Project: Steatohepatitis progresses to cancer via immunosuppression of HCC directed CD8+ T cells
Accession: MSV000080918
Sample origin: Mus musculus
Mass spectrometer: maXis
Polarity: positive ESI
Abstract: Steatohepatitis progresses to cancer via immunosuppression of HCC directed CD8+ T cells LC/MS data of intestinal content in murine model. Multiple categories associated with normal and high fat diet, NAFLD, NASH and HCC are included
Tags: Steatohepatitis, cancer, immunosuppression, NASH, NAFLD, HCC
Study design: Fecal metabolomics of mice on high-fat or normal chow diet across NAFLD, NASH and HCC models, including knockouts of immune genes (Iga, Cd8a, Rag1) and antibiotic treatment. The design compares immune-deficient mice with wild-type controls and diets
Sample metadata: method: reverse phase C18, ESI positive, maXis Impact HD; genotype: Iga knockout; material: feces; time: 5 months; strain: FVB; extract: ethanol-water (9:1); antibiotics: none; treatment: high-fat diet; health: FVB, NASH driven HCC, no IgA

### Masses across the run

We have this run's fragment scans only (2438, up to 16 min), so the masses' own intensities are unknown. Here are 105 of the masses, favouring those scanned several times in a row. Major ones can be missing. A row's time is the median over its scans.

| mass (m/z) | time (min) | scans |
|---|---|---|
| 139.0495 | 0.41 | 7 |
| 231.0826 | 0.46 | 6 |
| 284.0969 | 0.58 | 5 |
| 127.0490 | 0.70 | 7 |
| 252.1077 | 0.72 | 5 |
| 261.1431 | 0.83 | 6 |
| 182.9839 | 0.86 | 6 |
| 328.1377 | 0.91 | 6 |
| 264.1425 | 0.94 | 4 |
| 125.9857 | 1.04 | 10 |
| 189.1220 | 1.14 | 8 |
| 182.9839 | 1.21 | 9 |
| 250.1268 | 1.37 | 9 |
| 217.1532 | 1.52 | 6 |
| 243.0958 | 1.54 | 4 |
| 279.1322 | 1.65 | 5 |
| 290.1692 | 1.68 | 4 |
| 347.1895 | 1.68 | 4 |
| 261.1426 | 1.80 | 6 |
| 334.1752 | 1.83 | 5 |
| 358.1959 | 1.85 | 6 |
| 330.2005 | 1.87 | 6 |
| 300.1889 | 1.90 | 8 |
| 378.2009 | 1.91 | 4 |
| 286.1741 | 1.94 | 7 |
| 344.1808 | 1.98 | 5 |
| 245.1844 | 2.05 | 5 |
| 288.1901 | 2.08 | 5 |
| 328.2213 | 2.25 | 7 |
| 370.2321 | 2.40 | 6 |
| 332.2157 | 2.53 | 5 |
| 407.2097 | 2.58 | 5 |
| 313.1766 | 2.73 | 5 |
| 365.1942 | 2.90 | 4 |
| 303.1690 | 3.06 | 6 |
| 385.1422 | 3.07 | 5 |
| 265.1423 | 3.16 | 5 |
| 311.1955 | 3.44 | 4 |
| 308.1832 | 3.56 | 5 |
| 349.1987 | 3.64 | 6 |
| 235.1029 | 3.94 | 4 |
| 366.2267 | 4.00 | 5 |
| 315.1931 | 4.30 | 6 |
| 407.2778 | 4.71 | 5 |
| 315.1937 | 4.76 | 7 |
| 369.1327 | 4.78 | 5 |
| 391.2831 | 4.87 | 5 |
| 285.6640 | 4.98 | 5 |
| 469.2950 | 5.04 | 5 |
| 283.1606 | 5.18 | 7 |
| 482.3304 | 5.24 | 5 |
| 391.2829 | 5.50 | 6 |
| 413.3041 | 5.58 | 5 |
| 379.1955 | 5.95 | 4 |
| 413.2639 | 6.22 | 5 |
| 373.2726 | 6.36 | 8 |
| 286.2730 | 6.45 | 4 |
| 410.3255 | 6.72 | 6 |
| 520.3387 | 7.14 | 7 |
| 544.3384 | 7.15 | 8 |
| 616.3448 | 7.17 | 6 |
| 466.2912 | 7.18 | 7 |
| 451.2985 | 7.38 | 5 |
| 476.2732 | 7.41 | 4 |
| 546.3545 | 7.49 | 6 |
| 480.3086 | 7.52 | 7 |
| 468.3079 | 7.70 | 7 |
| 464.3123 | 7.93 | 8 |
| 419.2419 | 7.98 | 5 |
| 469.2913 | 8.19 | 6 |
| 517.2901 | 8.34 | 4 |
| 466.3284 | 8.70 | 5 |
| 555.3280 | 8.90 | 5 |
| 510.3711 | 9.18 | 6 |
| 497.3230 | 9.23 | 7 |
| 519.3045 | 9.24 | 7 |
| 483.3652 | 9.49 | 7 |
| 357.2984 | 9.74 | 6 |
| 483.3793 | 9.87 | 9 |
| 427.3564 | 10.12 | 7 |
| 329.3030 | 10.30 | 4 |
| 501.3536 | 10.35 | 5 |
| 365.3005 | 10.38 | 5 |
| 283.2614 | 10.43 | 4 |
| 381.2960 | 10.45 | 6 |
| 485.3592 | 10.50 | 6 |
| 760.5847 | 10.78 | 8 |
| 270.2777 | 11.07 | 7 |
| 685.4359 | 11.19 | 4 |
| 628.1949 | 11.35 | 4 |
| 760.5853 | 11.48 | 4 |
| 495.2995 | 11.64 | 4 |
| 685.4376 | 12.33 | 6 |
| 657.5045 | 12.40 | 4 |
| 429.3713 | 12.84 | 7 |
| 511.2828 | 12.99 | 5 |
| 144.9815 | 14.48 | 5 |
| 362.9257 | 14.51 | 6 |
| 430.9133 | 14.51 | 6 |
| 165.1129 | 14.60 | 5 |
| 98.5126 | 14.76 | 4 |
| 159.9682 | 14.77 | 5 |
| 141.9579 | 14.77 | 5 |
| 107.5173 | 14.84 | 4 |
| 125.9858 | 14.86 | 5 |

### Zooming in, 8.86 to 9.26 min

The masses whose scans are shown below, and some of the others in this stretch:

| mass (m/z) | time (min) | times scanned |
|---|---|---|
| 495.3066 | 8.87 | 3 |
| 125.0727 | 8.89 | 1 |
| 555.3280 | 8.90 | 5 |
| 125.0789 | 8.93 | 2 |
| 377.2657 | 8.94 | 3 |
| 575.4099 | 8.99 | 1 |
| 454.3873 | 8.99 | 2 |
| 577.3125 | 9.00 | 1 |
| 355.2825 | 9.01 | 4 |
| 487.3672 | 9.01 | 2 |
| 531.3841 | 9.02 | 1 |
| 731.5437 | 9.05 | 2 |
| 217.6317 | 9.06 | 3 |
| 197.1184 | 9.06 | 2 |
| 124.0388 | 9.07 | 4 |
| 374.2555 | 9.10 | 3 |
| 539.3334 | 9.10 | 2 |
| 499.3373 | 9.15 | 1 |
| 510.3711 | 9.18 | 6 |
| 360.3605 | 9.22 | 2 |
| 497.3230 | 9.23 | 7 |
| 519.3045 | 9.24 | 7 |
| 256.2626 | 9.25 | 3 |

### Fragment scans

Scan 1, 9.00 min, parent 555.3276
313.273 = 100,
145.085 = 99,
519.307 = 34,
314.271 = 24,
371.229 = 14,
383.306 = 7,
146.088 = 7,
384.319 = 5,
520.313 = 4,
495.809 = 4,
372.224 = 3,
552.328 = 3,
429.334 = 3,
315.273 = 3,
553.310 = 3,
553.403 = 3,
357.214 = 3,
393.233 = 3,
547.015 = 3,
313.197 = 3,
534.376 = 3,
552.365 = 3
Likely formula C26H51O10P ([M+H]+, ion C26H52O10P+). Confidence 0.75. Likely class: Glycerophospholipids.
Peak assignments:
145.085 C7H13O3+
313.273 C19H37O3+
519.307 C26H48O8P+ loss of 2 H2O

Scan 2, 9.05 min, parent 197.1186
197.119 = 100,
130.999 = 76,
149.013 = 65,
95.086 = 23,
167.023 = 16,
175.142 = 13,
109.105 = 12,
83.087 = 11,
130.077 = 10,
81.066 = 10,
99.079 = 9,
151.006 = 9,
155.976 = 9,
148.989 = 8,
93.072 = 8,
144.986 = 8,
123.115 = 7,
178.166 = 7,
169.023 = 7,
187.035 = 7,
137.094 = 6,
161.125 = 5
Low-mass fragments fit 95.086 C7H11+.

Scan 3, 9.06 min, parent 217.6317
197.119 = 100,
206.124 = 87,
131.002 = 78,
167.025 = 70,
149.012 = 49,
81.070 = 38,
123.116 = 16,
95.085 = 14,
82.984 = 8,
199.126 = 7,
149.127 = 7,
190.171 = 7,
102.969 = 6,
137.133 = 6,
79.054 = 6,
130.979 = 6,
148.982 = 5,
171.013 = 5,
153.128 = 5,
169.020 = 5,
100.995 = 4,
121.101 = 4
Unknown.

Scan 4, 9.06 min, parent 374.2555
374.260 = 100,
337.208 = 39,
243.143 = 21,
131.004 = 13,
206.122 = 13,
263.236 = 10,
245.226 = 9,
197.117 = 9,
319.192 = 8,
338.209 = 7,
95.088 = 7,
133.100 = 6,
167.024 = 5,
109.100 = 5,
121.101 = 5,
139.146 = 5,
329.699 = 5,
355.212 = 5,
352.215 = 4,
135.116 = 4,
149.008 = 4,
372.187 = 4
Low-mass fragments fit 139.146 C10H19+, 121.101 C9H13+.

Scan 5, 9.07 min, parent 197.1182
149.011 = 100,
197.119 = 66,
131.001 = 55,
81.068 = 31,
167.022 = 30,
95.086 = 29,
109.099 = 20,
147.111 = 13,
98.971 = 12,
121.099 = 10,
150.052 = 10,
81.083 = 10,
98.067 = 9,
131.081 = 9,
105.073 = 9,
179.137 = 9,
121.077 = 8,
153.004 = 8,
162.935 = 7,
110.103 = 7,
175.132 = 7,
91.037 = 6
Low-mass fragments fit 95.086 C7H11+.

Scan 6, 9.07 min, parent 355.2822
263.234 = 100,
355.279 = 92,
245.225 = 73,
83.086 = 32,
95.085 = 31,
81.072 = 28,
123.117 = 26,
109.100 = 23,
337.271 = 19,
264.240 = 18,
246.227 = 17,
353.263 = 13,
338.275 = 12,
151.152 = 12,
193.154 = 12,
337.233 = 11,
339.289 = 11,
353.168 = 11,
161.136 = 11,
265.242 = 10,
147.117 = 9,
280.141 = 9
Losses from the precursor: H2O to 337.271. Formula candidates: C21H39O4+ 0.93. If right, neutral C21H38O4, [M+H]+. If C21H39O4+: peaks explained: 337.271 C21H37O3+, 263.234 C18H31O+, 245.225 C18H29+, 147.117 C11H15+, 123.117 C9H15+, 109.100 C8H13+, 95.085 C7H11+, 83.086 C6H11+. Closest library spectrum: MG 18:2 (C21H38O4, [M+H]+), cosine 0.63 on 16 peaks; too weak to name it.

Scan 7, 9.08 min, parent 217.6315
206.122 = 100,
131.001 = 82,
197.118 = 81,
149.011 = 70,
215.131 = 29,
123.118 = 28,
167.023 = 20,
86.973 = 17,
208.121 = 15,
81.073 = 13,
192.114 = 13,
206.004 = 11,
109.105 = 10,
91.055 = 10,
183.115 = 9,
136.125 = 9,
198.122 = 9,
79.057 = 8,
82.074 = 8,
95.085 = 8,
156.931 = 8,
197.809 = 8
Not annotated.

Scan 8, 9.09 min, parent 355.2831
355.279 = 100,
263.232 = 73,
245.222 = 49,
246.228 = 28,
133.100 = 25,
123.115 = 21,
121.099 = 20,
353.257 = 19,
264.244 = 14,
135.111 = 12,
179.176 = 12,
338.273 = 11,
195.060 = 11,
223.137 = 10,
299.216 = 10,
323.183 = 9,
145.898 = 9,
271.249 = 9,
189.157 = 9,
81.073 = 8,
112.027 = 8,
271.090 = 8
Tentative composition C21H39O4+. Much of the strong signal is not assigned to this ion.

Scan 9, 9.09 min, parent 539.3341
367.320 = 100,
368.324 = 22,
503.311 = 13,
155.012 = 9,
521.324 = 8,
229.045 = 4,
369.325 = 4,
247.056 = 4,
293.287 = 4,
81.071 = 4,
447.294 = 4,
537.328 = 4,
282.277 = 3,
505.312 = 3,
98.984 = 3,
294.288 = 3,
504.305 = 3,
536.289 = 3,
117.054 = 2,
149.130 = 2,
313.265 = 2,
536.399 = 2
A weak lead: LPG 20:1, C26H51O9P, [M+H]+. Confidence 0.63.
Peak assignments:
229.045 C6H14O7P+
247.056 C6H16O8P+
367.320 C23H43O3+ loss of C3H9O6P
503.311 C26H48O7P+ loss of 2 H2O
521.324 C26H50O8P+ loss of H2O

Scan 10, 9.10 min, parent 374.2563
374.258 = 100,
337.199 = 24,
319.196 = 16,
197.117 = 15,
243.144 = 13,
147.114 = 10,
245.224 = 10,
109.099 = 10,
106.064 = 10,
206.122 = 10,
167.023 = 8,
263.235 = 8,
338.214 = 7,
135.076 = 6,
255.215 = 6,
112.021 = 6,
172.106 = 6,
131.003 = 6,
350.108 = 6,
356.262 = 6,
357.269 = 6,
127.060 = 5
Unassigned.

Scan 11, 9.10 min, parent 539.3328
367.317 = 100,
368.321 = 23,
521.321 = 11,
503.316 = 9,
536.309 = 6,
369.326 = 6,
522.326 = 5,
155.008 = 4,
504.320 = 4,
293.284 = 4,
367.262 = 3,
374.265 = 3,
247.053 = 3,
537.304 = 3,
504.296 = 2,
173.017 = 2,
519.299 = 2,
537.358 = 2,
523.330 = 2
A weak lead: LPG 20:1, C26H51O9P, [M+H]+. Confidence 0.64.
Peak assignments:
155.008 C3H8O5P+
367.317 C23H43O3+ loss of C3H9O6P
521.321 C26H50O8P+ loss of H2O

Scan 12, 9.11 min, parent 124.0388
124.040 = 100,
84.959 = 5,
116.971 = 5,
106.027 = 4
The ion is C6H6NO2+. A better scan would help confirm this.

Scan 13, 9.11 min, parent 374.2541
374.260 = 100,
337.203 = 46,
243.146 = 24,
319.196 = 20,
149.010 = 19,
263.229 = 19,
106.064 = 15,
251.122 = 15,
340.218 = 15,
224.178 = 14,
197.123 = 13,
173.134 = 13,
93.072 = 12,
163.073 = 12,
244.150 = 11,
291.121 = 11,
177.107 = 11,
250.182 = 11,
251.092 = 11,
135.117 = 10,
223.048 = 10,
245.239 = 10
Low-mass fragments fit 135.117 C10H15+.

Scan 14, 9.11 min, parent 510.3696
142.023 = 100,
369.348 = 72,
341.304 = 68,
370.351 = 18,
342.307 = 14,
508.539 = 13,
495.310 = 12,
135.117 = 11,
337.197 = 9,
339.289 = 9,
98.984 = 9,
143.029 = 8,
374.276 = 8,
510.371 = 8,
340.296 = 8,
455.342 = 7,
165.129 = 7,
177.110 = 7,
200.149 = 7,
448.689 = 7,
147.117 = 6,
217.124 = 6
The ion is C29H53NO4P+. A better scan would help confirm this.

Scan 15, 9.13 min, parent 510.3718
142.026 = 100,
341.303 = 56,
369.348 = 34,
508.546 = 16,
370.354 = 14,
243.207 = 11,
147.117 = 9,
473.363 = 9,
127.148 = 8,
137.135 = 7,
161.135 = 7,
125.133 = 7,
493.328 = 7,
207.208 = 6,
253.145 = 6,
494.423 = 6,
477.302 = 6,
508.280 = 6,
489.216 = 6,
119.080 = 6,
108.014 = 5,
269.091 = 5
[M+H]+ of C29H52NO4P; a weak lead is CC(C)CCCC(C)C1CCC2C3CC=C4CC(OP(=O)(O)OCCN)CCC4(C)C3CCC12C or something close to it. A better scan would help confirm this. Confidence 0.68.
Candidates, with the chance of each:
CC(C)CCCC(C)C1CCC2C3CC=C4CC(OP(=O)(O)OCCN)CCC4(C)C3CCC12C as [M+H]+ (17%)
CC(C)CCCC(C)C1CCC2C3CC=C4CC(OP5(=O)OCCO5)CCC4(C)C3CCC12C as [M+NH4]+ (3%)
none of these (80%)
Peak assignments:
125.133 C9H17+
127.148 C9H19+
142.026 C2H9NO4P+
147.117 C11H15+
207.208 C15H27+
269.091 C13H18O4P+
369.348 C27H45+ loss of C2H8NO4P

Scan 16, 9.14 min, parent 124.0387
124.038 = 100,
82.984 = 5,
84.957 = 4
The ion is C6H6NO2+. A better scan would help confirm this.

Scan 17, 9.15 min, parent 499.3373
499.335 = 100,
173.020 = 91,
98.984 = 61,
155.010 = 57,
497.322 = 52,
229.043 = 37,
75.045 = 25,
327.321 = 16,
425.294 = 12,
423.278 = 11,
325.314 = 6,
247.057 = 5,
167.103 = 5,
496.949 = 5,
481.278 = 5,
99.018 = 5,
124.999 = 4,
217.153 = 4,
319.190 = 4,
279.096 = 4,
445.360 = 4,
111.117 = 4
A weak lead: LPG O-18:0, C24H51O8P, [M+H]+. Confidence 0.59.
Peak assignments:
75.045 C3H7O2+
98.984 H4O4P+
111.117 C8H15+
124.999 C2H6O4P+
155.010 C3H8O5P+
173.020 C3H10O6P+
247.057 C6H16O8P+
499.335 precursor

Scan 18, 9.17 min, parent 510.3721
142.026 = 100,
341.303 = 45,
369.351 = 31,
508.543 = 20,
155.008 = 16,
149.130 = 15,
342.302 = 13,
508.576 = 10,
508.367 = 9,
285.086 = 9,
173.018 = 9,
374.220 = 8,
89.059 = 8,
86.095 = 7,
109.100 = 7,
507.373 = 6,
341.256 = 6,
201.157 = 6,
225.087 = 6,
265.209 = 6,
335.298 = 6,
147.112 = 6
[M+H]+ of C29H52NO4P; a weak lead is CC(C)CCCC(C)C1CCC2C3CC=C4CC(OP(=O)(O)OCCN)CCC4(C)C3CCC12C or something close to it. A better scan would help confirm this. Confidence 0.69.
Candidates, with the chance of each:
CC(C)CCCC(C)C1CCC2C3CC=C4CC(OP(=O)(O)OCCN)CCC4(C)C3CCC12C as [M+H]+ (17%)
CC(C)CCCC(C)C1CCC2C3CC=C4CC(OP5(=O)OCCO5)CCC4(C)C3CCC12C as [M+NH4]+ (3%)
none of these (80%)
Peak assignments:
86.095 C5H12N+
109.100 C8H13+
142.026 C2H9NO4P+
369.351 C27H45+ loss of C2H8NO4P

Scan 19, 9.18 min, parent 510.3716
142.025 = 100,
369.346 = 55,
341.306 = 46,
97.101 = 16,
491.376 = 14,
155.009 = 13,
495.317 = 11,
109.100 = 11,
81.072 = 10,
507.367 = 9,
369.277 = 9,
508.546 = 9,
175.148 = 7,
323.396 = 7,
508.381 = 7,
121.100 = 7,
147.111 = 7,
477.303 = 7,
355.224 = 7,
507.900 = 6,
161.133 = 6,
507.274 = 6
The ion is C29H53NO4P+. A better scan would help confirm this.

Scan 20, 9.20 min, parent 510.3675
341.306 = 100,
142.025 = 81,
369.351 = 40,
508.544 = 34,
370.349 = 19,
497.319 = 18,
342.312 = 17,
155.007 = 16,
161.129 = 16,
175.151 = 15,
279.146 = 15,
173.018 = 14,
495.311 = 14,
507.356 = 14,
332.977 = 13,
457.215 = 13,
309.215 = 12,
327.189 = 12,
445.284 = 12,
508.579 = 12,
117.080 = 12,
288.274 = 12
The ion is C29H53NO4P+. A better scan would help confirm this.

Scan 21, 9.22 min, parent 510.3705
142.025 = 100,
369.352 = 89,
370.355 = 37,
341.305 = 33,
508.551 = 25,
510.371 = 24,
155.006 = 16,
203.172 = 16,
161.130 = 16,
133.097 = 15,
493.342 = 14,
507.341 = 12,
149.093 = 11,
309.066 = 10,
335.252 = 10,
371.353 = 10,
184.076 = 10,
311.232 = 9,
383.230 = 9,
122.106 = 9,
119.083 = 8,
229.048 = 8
The ion is C29H53NO4P+. Confidence 0.97. Likely class: Steroids and steroid derivatives. A better scan would help confirm this.
Peak assignments:
142.025 C2H9NO4P+
184.076 C12H10NO+
311.232 C15H36O4P+ loss of C14H17N
369.352 C27H45+ loss of C2H8NO4P
383.230 C21H36O4P+ loss of C8H17N
493.342 C29H50O4P+ loss of NH3
510.371 precursor

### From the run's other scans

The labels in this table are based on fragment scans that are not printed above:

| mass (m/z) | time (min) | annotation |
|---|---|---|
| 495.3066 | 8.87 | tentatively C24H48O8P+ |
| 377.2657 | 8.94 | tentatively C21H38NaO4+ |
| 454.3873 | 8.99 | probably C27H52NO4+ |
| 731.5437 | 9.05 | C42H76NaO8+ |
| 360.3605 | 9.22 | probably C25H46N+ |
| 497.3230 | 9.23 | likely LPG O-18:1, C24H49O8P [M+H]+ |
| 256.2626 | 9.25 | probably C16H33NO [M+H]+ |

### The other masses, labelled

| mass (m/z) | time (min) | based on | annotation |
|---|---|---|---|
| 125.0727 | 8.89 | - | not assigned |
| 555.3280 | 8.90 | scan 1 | probably C26H51O10P [M+H]+ |
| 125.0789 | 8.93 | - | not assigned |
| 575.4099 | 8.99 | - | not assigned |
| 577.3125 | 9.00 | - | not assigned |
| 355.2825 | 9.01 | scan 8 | tentatively C21H39O4+ (the spectrum may be mixed) |
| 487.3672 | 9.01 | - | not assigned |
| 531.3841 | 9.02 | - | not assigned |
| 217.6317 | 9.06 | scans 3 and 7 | not assigned |
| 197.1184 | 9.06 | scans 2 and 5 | not assigned |
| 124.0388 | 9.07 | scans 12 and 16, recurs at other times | probably C6H6NO2+ (perhaps background, or a peak's tail) |
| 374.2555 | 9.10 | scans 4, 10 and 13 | not assigned |
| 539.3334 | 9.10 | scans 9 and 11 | tentatively LPG 20:1, C26H51O9P [M+H]+ |
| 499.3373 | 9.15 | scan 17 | tentatively LPG O-18:0, C24H51O8P [M+H]+ |
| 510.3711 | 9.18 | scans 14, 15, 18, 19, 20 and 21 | tentatively CC(C)CCCC(C)C1CCC2C3CC=C4CC(OP(=O)(O)OCCN)CCC4(C)C3CCC12C or an isomer, C29H52NO4P [M+H]+ |
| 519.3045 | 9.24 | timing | probably [M+Na]+ of the molecule that gives 497.3230 (likely LPG O-18:1) |

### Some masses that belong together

- At 9.23 min, 2 masses probably come from one molecule, likely LPG O-18:1 (C24H49O8P): 497.3230 [M+H]+ and 519.3045 [M+Na]+.